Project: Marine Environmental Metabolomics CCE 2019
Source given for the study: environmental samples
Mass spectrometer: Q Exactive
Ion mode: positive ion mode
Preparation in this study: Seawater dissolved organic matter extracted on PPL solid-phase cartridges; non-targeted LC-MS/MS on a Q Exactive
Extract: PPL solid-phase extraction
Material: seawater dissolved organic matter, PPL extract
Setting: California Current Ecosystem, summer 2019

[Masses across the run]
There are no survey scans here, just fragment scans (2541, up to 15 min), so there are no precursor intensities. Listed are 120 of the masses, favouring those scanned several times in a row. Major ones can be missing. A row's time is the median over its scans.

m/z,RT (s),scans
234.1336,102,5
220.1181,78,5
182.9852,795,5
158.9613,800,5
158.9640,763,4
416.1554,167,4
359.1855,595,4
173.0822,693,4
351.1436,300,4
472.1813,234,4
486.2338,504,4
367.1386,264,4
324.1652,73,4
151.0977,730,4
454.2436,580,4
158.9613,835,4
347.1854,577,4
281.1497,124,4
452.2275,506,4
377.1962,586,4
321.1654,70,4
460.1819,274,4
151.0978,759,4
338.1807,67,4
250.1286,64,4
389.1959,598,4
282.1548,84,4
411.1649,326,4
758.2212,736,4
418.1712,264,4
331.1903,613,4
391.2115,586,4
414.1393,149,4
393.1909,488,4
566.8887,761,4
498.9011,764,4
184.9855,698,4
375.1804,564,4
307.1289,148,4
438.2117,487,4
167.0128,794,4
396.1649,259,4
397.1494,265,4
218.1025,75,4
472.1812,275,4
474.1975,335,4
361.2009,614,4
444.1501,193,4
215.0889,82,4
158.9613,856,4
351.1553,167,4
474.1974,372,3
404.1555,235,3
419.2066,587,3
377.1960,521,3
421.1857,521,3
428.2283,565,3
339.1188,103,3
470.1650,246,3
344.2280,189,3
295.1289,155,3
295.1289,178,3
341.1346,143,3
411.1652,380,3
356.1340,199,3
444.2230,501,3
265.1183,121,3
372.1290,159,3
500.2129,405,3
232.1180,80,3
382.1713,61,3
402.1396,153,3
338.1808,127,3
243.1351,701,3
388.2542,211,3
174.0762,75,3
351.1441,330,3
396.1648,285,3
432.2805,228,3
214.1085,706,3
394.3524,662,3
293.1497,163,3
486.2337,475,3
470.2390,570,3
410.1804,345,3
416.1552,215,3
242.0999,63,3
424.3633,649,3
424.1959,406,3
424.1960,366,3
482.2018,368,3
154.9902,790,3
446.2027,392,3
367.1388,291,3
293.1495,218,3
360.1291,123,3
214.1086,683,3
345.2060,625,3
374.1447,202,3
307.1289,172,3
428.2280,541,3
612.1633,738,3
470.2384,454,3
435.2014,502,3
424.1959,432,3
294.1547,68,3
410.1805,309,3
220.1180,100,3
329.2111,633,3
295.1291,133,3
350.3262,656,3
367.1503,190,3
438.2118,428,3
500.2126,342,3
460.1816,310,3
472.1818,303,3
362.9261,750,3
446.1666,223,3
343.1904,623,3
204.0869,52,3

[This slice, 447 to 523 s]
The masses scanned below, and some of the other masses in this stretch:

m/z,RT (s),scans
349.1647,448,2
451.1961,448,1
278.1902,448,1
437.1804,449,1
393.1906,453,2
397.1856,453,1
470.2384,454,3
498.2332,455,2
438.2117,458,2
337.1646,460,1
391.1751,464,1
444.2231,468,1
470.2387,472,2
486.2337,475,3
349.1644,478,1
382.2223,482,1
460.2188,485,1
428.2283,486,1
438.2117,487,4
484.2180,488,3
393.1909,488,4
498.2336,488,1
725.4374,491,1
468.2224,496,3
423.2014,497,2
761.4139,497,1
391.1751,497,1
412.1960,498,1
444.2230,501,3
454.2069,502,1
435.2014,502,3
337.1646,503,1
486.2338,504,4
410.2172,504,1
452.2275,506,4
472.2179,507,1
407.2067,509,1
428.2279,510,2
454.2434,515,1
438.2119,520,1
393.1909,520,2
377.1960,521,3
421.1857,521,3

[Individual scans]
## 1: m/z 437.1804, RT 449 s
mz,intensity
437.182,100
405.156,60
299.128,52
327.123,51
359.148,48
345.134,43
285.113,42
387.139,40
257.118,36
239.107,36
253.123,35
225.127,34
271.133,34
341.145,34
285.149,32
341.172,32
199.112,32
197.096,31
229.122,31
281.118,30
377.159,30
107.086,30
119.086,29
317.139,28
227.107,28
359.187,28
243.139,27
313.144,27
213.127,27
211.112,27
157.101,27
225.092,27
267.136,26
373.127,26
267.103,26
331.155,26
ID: Composition C22H29O9+; not identified further.
Peak assignments: 437.182 C22H29O9+ precursor; 405.156 C21H25O8+; 359.187 C21H27O5+; 345.134 C19H21O6+; 331.155 C19H23O5+; 327.123 C19H19O5+; 317.139 C18H21O5+; 313.144 C19H21O4+; 299.128 C18H19O4+; 285.149 C18H21O3+; 285.113 C17H17O4+; 271.133 C17H19O3+; 257.118 C16H17O3+; 253.123 C17H17O2+; 243.139 C16H19O2+; 239.107 C16H15O2+; 229.122 C15H17O2+; 227.107 C15H15O2+; 225.092 C15H13O2+; 211.112 C15H15O+; 199.112 C14H15O+; 197.096 C14H13O+; 157.101 C12H13+; 119.086 C9H11+; 107.086 C8H11+

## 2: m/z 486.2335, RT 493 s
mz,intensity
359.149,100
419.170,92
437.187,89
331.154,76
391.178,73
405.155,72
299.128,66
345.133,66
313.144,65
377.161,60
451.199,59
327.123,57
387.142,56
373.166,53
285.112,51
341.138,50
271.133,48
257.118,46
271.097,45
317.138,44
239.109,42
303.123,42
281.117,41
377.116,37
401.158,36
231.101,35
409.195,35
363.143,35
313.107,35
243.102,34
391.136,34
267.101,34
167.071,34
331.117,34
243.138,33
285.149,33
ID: Composition C23H36NO10+; not identified further.

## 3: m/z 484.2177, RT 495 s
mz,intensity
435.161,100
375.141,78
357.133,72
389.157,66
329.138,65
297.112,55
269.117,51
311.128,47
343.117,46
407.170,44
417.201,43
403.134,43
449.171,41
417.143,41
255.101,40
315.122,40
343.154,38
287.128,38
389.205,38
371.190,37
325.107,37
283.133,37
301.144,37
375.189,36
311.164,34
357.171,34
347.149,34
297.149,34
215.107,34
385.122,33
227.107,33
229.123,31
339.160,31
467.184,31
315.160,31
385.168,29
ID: Composition C23H34NO10+; not identified further. A better scan would help confirm this.

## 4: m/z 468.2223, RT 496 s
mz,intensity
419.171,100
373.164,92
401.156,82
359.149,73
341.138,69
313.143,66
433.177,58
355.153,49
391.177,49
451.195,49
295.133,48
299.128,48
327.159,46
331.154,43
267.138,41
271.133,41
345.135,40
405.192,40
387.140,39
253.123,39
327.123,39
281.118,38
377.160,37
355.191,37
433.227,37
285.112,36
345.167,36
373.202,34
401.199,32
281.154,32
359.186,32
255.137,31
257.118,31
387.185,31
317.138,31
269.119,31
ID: C23H34NO9+; most likely C23H30O9 as [M+NH4]+. No structure assigned.

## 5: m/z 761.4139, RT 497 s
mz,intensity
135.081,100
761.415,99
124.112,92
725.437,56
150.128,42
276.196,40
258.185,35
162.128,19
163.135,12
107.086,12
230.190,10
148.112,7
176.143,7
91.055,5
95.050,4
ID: Small ions: 162.128 C11H16N+, 150.128 C10H16N+, 148.112 C10H14N+, 124.112 C8H14N+, 107.086 C8H11+, 91.055 C7H7+. Formula: undetermined. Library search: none.

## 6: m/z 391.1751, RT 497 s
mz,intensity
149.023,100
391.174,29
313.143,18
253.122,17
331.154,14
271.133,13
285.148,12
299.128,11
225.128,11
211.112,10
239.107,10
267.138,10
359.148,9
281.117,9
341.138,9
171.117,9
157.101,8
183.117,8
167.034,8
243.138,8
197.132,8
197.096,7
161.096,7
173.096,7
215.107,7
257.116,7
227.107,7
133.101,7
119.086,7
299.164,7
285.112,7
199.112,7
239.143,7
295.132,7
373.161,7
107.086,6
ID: C21H27O7+; most likely C21H26O7 as [M+H]+. No structure assigned.
Peak assignments: 391.174 C21H27O7+ precursor; 331.154 C19H23O5+; 313.143 C19H21O4+; 299.164 C19H23O3+; 299.128 C18H19O4+; 285.112 C17H17O4+; 281.117 C18H17O3+; 271.133 C17H19O3+; 253.122 C17H17O2+; 243.138 C16H19O2+; 239.143 C17H19O+; 239.107 C16H15O2+; 227.107 C15H15O2+; 225.128 C16H17O+; 215.107 C14H15O2+; 211.112 C15H15O+; 199.112 C14H15O+; 197.132 C15H17+; 197.096 C14H13O+; 183.117 C14H15+; 171.117 C13H15+; 167.034 C8H7O4+; 161.096 C11H13O+; 157.101 C12H13+; 149.023 C8H5O3+; 133.101 C10H13+; 119.086 C9H11+; 107.086 C8H11+

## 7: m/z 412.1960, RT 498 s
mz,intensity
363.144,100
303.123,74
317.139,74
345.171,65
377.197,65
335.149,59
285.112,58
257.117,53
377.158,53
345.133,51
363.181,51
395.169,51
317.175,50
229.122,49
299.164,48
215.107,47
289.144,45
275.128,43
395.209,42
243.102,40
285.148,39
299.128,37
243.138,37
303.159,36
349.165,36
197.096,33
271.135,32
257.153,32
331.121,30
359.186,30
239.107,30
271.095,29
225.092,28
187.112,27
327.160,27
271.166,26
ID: Composition C20H30NO8+; not identified further.
Peak assignments: 349.165 C19H25O6+; 345.133 C19H21O6+; 335.149 C18H23O6+; 317.175 C19H25O4+; 317.139 C18H21O5+; 303.159 C18H23O4+; 303.123 C17H19O5+; 299.164 C19H23O3+; 299.128 C18H19O4+; 289.144 C17H21O4+; 285.148 C18H21O3+; 285.112 C17H17O4+; 275.128 C16H19O4+; 271.135 C17H19O3+; 229.122 C15H17O2+; 225.092 C15H13O2+; 215.107 C14H15O2+; 197.096 C14H13O+; 187.112 C13H15O+

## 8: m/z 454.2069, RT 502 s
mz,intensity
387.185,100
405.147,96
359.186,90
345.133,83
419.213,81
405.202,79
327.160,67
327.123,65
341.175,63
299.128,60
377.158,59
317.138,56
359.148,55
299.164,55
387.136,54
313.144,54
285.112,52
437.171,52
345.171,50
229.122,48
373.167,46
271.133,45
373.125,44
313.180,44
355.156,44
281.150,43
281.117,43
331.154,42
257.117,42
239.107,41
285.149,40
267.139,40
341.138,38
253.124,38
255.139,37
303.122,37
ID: C22H32NO9+; most likely C22H28O9 as [M+NH4]+. No structure assigned.
Peak assignments: 373.167 C21H25O6+; 359.186 C21H27O5+; 355.156 C21H23O5+; 345.171 C20H25O5+; 345.133 C19H21O6+; 341.175 C21H25O4+; 331.154 C19H23O5+; 327.160 C20H23O4+; 327.123 C19H19O5+; 317.138 C18H21O5+; 313.180 C20H25O3+; 313.144 C19H21O4+; 299.164 C19H23O3+; 285.149 C18H21O3+; 271.133 C17H19O3+; 257.117 C16H17O3+; 255.139 C17H19O2+; 239.107 C16H15O2+; 229.122 C15H17O2+

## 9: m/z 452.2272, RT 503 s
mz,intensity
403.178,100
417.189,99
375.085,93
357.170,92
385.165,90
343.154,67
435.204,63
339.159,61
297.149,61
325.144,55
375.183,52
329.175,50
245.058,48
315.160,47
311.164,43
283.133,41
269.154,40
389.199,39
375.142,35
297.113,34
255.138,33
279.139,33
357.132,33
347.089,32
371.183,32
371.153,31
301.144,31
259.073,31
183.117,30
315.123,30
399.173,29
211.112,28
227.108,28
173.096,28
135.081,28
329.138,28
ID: C23H34NO8+; most likely C23H30O8 as [M+NH4]+. No structure assigned.

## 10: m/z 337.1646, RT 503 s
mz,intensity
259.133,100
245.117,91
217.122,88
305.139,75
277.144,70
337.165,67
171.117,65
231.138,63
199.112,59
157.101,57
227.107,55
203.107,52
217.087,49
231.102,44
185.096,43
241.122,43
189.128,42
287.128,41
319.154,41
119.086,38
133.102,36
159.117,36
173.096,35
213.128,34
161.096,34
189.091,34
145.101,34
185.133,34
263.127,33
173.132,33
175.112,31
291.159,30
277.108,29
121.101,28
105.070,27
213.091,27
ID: C18H25O6+; most likely C18H24O6 as [M+H]+. No structure assigned.
Peak assignments: 337.165 C18H25O6+ precursor; 305.139 C17H21O5+; 291.159 C17H23O4+; 287.128 C17H19O4+; 277.144 C16H21O4+; 277.108 C15H17O5+; 259.133 C16H19O3+; 245.117 C15H17O3+; 231.102 C14H15O3+; 227.107 C15H15O2+; 217.122 C14H17O2+; 217.087 C13H13O3+; 213.128 C15H17O+; 203.107 C13H15O2+; 199.112 C14H15O+; 189.128 C13H17O+; 189.091 C12H13O2+; 185.133 C14H17+; 185.096 C13H13O+; 175.112 C12H15O+; 173.132 C13H17+; 171.117 C13H15+; 161.096 C11H13O+; 159.117 C12H15+; 157.101 C12H13+; 145.101 C11H13+; 133.102 C10H13+; 121.101 C9H13+; 119.086 C9H11+; 105.070 C8H9+

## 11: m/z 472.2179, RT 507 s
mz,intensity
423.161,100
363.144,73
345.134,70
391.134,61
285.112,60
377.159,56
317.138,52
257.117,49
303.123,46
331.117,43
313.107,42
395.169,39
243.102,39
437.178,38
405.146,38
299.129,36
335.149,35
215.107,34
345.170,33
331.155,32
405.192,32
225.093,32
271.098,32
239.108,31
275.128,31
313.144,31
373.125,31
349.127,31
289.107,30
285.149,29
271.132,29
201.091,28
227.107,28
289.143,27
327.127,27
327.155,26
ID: C22H34NO10+; most likely C22H30O10 as [M+NH4]+. No structure assigned.

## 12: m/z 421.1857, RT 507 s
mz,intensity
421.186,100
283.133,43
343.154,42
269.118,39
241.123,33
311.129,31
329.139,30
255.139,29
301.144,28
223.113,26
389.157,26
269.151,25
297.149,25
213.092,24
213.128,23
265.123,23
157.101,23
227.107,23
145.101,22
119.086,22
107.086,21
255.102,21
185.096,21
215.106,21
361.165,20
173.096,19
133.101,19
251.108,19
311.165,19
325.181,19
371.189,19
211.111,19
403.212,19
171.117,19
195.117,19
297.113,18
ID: C22H29O8+; most likely C22H28O8 as [M+H]+. No structure assigned.
Peak assignments: 421.186 C22H29O8+ precursor; 361.165 C20H25O6+; 343.154 C20H23O5+; 329.139 C19H21O5+; 325.181 C21H25O3+; 311.165 C20H23O3+; 311.129 C19H19O4+; 301.144 C18H21O4+; 297.149 C19H21O3+; 283.133 C18H19O3+; 269.118 C17H17O3+; 255.139 C17H19O2+; 255.102 C16H15O3+; 241.123 C16H17O2+; 227.107 C15H15O2+; 223.113 C16H15O+; 213.128 C15H17O+; 213.092 C14H13O2+; 195.117 C15H15+; 185.096 C13H13O+; 171.117 C13H15+; 157.101 C12H13+; 145.101 C11H13+; 133.101 C10H13+; 119.086 C9H11+; 107.086 C8H11+

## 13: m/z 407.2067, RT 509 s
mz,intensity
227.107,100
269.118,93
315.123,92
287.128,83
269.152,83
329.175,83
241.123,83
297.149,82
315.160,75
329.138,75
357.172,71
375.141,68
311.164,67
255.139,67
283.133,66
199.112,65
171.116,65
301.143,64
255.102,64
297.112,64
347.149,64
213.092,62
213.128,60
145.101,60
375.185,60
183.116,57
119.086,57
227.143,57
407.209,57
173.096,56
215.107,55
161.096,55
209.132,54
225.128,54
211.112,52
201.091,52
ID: C22H31O7+; most likely C22H30O7 as [M+H]+. No structure assigned.
Peak assignments: 407.209 C22H31O7+ precursor; 357.172 C21H25O5+; 347.149 C19H23O6+; 329.175 C20H25O4+; 329.138 C19H21O5+; 315.160 C19H23O4+; 311.164 C20H23O3+; 301.143 C18H21O4+; 297.149 C19H21O3+; 287.128 C17H19O4+; 255.139 C17H19O2+; 241.123 C16H17O2+; 227.143 C16H19O+; 227.107 C15H15O2+; 225.128 C16H17O+; 215.107 C14H15O2+; 213.128 C15H17O+; 213.092 C14H13O2+; 211.112 C15H15O+; 209.132 C16H17+; 201.091 C13H13O2+; 199.112 C14H15O+; 171.116 C13H15+; 161.096 C11H13O+; 145.101 C11H13+; 119.086 C9H11+

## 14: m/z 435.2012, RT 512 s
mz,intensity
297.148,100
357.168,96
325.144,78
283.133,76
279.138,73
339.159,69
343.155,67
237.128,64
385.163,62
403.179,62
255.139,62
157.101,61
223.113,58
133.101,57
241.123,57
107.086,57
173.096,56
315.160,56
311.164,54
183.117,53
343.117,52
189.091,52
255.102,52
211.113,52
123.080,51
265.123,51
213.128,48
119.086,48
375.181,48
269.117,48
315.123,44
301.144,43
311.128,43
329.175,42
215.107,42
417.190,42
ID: Appears at about the same time as scan 9, and the two masses fit one molecule, C23H30O8, as [M+NH4]+ there and [M+H]+ here. So this ion is probably C23H31O8+.
Peak assignments: 375.181 C21H27O6+; 343.155 C20H23O5+; 339.159 C21H23O4+; 329.175 C20H25O4+; 325.144 C20H21O4+; 315.160 C19H23O4+; 315.123 C18H19O5+; 301.144 C18H21O4+; 297.148 C19H21O3+; 283.133 C18H19O3+; 269.117 C17H17O3+; 255.139 C17H19O2+; 255.102 C16H15O3+; 241.123 C16H17O2+; 237.128 C17H17O+; 223.113 C16H15O+; 215.107 C14H15O2+; 213.128 C15H17O+; 189.091 C12H13O2+; 183.117 C14H15+; 157.101 C12H13+; 133.101 C10H13+; 123.080 C8H11O+; 119.086 C9H11+; 107.086 C8H11+

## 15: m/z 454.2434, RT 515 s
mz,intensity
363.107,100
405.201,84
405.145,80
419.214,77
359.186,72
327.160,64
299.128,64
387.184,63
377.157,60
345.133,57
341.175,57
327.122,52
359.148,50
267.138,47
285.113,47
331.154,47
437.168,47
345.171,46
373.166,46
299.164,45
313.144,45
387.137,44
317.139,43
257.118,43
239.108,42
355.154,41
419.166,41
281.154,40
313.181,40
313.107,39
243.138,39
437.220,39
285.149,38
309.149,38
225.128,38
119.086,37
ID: C23H36NO8+; most likely C23H32O8 as [M+NH4]+. No structure assigned. Much of the strong signal is not assigned to this ion.

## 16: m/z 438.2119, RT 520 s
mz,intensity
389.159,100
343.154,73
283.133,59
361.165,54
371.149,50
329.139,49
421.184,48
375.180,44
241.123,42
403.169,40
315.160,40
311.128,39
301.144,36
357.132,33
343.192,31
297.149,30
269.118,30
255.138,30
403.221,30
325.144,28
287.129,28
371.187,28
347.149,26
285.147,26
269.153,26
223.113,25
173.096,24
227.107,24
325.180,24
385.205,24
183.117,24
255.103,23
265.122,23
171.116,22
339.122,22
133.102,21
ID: This mass peaks at the same time as that of scan 12, and the two masses fit one molecule, C22H28O8, as [M+H]+ there and [M+NH4]+ here. So this ion is probably C22H32NO8+.
Peak assignments: 375.180 C21H27O6+; 371.149 C21H23O6+; 361.165 C20H25O6+; 347.149 C19H23O6+; 343.192 C21H27O4+; 343.154 C20H23O5+; 329.139 C19H21O5+; 325.180 C21H25O3+; 325.144 C20H21O4+; 315.160 C19H23O4+; 311.128 C19H19O4+; 301.144 C18H21O4+; 297.149 C19H21O3+; 287.129 C17H19O4+; 241.123 C16H17O2+; 227.107 C15H15O2+; 223.113 C16H15O+; 183.117 C14H15+; 133.102 C10H13+

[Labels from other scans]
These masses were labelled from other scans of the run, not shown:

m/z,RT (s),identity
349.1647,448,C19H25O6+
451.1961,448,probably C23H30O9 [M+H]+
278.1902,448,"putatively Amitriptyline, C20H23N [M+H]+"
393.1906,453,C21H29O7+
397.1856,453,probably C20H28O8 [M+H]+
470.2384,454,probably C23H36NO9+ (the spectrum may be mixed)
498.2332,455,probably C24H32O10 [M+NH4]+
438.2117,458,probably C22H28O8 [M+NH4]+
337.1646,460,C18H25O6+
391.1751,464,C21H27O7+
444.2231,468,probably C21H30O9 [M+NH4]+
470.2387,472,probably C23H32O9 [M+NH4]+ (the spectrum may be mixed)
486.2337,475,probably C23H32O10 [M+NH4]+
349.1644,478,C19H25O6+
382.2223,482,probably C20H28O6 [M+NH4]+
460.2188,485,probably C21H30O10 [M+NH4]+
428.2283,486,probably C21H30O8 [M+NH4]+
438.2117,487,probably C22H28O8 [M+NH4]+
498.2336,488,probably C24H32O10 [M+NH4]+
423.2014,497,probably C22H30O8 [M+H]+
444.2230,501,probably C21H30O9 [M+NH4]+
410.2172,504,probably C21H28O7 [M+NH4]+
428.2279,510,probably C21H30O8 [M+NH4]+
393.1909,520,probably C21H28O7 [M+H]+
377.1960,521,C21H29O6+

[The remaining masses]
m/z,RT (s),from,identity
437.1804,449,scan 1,C22H29O9+
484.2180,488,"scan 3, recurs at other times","probably C23H34NO10+ (perhaps background, or a peak's tail)"
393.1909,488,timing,probably [M+H-H2O]+ of the molecule that gives 428.2283 (C21H30O8)
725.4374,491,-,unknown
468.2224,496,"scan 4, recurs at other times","probably C23H30O9 [M+NH4]+ (perhaps background, or a peak's tail)"
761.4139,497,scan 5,unknown
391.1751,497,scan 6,probably C21H26O7 [M+H]+
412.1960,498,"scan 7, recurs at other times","C20H30NO8+ (perhaps background, or a peak's tail)"
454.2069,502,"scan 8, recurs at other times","probably C22H28O9 [M+NH4]+ (perhaps background, or a peak's tail)"
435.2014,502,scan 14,probably C23H30O8 [M+H]+
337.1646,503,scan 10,probably C18H24O6 [M+H]+
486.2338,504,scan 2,probably C23H36NO10+
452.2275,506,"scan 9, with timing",probably [M+NH4]+ of the molecule that gives 435.2014 (C23H30O8)
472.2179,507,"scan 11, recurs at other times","probably C22H30O10 [M+NH4]+ (perhaps background, or a peak's tail)"
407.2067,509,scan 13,probably C22H30O7 [M+H]+
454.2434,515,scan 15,probably C23H32O8 [M+NH4]+ (the spectrum may be mixed)
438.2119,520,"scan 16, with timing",probably [M+NH4]+ of the molecule that gives 421.1857 (C22H28O8)
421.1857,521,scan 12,probably C22H28O8 [M+H]+

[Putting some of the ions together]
- At 486 s, 2 masses probably come from one molecule, C21H30O8: 428.2283 [M+NH4]+ and 393.1909 [M+H-H2O]+.
- At 502 s, 2 masses probably come from one molecule, C23H30O8: 435.2014 [M+H]+ and 452.2275 [M+NH4]+.
- At 521 s, 2 masses probably come from one molecule, C22H28O8: 421.1857 [M+H]+ and 438.2119 [M+NH4]+.